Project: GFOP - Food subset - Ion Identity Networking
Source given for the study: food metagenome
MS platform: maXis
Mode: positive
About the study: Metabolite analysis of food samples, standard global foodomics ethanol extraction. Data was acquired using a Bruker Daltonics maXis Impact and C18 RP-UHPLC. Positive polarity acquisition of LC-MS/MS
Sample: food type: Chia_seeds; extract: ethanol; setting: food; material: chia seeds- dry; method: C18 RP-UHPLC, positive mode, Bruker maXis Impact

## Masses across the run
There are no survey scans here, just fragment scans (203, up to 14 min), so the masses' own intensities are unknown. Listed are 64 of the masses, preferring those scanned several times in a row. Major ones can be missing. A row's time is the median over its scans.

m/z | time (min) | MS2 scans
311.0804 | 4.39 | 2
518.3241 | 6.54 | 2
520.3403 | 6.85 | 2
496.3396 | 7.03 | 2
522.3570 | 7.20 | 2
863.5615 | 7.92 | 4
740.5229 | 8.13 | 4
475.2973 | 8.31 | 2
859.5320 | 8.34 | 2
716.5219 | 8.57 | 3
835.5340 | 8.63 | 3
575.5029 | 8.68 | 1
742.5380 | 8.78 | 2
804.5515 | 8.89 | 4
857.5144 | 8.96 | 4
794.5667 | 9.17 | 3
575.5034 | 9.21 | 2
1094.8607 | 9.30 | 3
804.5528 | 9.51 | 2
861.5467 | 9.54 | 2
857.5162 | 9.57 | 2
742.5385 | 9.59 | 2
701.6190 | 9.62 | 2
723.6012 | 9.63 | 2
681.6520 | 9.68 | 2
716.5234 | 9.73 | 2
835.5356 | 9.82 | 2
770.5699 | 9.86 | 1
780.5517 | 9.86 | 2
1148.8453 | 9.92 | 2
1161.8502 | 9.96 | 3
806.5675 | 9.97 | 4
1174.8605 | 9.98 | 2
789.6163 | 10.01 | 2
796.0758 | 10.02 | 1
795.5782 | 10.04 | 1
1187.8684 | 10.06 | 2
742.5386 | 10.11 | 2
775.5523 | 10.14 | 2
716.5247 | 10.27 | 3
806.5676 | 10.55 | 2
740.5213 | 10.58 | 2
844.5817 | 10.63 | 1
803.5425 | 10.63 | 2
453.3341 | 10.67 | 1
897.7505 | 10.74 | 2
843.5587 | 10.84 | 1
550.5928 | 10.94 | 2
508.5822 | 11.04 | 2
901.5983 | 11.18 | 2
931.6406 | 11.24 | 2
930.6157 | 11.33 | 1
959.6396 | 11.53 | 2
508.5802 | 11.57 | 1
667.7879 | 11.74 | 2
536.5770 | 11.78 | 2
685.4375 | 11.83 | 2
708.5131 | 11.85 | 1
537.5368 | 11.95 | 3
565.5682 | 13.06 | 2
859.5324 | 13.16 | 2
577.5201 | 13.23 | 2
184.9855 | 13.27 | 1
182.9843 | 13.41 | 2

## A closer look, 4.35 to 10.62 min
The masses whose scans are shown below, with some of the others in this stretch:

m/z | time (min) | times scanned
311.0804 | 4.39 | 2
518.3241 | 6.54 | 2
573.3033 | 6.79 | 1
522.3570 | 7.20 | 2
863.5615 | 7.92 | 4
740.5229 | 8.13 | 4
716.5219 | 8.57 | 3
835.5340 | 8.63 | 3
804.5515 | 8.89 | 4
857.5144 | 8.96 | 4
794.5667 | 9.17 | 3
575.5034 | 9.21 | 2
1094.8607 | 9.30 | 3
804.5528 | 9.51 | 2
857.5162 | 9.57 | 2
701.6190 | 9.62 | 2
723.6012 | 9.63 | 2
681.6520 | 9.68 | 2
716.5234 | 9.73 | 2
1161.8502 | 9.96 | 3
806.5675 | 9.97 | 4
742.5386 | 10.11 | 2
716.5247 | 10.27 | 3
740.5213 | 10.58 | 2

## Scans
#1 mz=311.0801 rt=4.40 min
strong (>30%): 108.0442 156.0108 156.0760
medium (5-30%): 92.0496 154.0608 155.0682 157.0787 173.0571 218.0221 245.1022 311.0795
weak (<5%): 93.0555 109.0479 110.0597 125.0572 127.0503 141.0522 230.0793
[M+H]+ of C12H14N4O4S, probably Sulfadimethoxine, COc1cc(NS(=O)(=O)c2ccc(N)cc2)nc(OC)n1. Class: Benzene and substituted derivatives.
Ranked candidates for C12H14N4O4S [M+H]+:
Sulfadimethoxine, COc1cc(NS(=O)(=O)c2ccc(N)cc2)nc(OC)n1 (79%)
sulphamoprine, COc1cc(OC)nc(NS(=O)(=O)c2ccc(N)cc2)n1 (9%)
Sulfadoxine, COc1ncnc(NS(=O)(=O)c2ccc(N)cc2)c1OC (5%)
none of these (7%)
Peaks:
m/z 92.0496 C6H6N+
m/z 108.0442 C6H6NO+
m/z 154.0608 C6H8N3O2+ loss of C6H7NO2S
m/z 156.0108 C6H6NO2S+ loss of C6H9N3O2
m/z 156.0760 C6H10N3O2+ loss of C6H5NO2S
m/z 218.0221 C6H8N3O4S+ loss of C6H7N
m/z 245.1022 C12H13N4O2+ loss of H2O2S
m/z 311.0795 C12H15N4O4S+ (precursor)

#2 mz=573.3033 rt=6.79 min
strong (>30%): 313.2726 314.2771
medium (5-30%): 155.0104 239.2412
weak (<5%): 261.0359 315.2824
Likely the lipid LPI 16:0 (C25H49O12P, [M+H]+).
Peaks:
m/z 155.0104 C3H8O5P+
m/z 261.0359 C6H14O9P+
m/z 313.2726 C19H37O3+

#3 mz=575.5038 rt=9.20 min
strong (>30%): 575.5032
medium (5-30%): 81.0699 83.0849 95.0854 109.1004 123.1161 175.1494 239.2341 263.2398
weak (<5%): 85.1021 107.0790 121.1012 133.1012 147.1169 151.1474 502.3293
Ion formula probably C37H67O4+.
Peaks:
m/z 81.0699 C6H9+
m/z 83.0849 C6H11+
m/z 85.1021 C6H13+
m/z 95.0854 C7H11+
m/z 109.1004 C8H13+
m/z 121.1012 C9H13+
m/z 123.1161 C9H15+
m/z 133.1012 C10H13+
m/z 147.1169 C11H15+
m/z 151.1474 C11H19+
m/z 175.1494 C13H19+
m/z 575.5032 C37H67O4+ (precursor)

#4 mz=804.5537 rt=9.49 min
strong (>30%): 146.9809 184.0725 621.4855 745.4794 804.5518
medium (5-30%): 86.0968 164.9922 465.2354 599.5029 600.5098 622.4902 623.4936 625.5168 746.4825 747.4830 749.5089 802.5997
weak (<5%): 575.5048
C44H80NNaO8P+; most likely C44H80NO8P as [M+Na]+. No structure assigned. Class: Glycerophospholipids.
Peaks:
m/z 86.0968 C5H12N+
m/z 146.9809 C2H5NaO4P+
m/z 164.9922 C2H7NaO5P+
m/z 745.4794 C41H71NaO8P+ loss of C3H9N
m/z 804.5518 C44H80NNaO8P+ (precursor)

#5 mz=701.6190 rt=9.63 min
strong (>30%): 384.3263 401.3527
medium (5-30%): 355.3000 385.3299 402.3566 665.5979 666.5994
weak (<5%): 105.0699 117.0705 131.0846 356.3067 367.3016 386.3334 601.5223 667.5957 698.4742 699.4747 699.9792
Ion formula probably C44H81N2O4+. Class: Fatty Acyls.
Ranked candidates for C44H80N2O4 [M+H]+:
CCCCCCC(O)CCCCCCCCCCC(=O)NCc1cccc(CNC(=O)CCCCCCCCCCC(O)CCCCCC)c1 (28%)
CCCCCCC(O)CCCCCCCCCCC(=O)NCc1ccc(CNC(=O)CCCCCCCCCCC(O)CCCCCC)cc1 (17%)
CCCCCCCC(O)CCCCCCCCCC(=O)NCc1cccc(CNC(=O)CCCCCCCCCC(O)CCCCCCC)c1 (3%)
none of these (52%)
Peaks:
m/z 105.0699 C8H9+
m/z 131.0846 C10H11+
m/z 355.3000 C25H39O+
m/z 384.3263 C26H42NO+
m/z 401.3527 C26H45N2O+
m/z 665.5979 C44H77N2O2+ loss of 2 H2O

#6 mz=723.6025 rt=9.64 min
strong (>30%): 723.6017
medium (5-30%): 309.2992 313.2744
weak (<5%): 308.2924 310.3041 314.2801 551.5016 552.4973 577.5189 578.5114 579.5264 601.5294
Ion formula probably C44H80N2NaO4+. Another ion of the same compound would help confirm this.
Peaks:
m/z 313.2744 C19H37O3+
m/z 723.6017 C44H80N2NaO4+ (precursor)

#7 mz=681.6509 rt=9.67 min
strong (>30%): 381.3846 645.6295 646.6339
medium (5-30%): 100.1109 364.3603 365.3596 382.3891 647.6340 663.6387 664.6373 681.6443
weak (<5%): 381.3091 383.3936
[M+H]+ of C42H84N2O4; a weak lead is CCCCCCC(O)CCCCCCCCCCC(=O)NCCCCCCNC(=O)CCCCCCCCCCC(O)CCCCCC or something close to it. Class: Fatty Acyls.
Peaks:
m/z 100.1109 C6H14N+
m/z 381.3846 C24H49N2O+
m/z 645.6295 C42H81N2O2+ loss of 2 H2O
m/z 663.6387 C42H83N2O3+ loss of H2O
m/z 681.6443 C42H85N2O4+ (precursor)

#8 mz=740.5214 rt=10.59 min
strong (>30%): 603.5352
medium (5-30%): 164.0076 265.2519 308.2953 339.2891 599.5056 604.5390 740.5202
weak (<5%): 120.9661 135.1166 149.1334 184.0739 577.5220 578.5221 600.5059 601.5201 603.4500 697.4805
Ion formula probably C41H75NO8P+. Another ion of the same compound would help confirm this.
Peaks:
m/z 265.2519 C18H33O+
m/z 308.2953 C20H38NO+
m/z 339.2891 C21H39O3+
m/z 599.5056 C39H67O4+ loss of C2H8NO4P
m/z 601.5201 C39H69O4+ loss of C2H6NO4P
m/z 603.5352 C39H71O4+ loss of C2H4NO4P
m/z 740.5202 C41H75NO8P+ (precursor)

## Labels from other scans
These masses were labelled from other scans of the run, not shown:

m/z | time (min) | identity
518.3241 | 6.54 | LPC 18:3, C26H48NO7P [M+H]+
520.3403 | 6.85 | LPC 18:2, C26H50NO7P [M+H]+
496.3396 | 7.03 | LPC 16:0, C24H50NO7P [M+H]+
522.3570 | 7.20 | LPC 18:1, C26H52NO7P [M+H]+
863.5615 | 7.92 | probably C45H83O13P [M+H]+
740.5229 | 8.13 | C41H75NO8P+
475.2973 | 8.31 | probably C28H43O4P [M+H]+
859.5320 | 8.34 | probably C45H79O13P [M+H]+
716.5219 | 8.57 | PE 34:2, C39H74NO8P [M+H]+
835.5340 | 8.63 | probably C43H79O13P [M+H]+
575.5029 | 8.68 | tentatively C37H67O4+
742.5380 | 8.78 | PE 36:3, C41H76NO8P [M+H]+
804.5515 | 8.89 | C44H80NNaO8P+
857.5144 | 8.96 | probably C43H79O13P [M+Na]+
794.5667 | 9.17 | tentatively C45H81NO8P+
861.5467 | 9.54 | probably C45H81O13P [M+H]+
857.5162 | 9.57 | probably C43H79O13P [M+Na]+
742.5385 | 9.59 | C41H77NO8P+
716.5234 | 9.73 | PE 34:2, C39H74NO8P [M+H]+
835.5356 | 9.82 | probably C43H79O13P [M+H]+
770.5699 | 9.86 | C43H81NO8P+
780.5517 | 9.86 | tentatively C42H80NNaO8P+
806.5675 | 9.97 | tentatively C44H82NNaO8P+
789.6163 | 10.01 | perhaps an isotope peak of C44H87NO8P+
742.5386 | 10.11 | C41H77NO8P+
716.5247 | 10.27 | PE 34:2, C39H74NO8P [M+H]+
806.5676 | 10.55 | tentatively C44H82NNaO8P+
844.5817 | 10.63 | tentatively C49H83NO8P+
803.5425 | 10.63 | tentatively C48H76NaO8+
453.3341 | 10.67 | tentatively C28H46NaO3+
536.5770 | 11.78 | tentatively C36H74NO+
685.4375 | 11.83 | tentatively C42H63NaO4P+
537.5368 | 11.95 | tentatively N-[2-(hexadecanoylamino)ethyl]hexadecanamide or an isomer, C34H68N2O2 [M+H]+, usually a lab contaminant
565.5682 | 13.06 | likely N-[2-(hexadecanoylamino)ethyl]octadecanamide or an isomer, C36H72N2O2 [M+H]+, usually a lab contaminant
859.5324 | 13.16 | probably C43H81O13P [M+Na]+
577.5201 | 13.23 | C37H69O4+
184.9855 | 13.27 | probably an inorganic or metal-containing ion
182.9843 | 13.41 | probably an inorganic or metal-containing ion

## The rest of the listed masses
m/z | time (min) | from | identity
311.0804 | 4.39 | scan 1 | likely Sulfadimethoxine, C12H14N4O4S [M+H]+, often an added standard
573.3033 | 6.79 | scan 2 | likely LPI 16:0, C25H49O12P [M+H]+
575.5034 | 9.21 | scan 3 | tentatively C37H67O4+
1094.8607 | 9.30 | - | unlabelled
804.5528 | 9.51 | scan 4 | probably C44H80NO8P [M+Na]+
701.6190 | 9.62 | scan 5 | tentatively C44H81N2O4+
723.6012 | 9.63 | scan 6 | tentatively C44H80N2NaO4+
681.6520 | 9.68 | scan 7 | tentatively CCCCCCC(O)CCCCCCCCCCC(=O)NCCCCCCNC(=O)CCCCCCCCCCC(O)CCCCCC or an isomer, C42H84N2O4 [M+H]+, usually a lab contaminant
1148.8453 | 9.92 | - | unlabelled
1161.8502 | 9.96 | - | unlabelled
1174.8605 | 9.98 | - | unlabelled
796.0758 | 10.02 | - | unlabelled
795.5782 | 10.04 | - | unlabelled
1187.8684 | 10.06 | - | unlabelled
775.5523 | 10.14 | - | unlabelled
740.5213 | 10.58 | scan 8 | tentatively C41H75NO8P+
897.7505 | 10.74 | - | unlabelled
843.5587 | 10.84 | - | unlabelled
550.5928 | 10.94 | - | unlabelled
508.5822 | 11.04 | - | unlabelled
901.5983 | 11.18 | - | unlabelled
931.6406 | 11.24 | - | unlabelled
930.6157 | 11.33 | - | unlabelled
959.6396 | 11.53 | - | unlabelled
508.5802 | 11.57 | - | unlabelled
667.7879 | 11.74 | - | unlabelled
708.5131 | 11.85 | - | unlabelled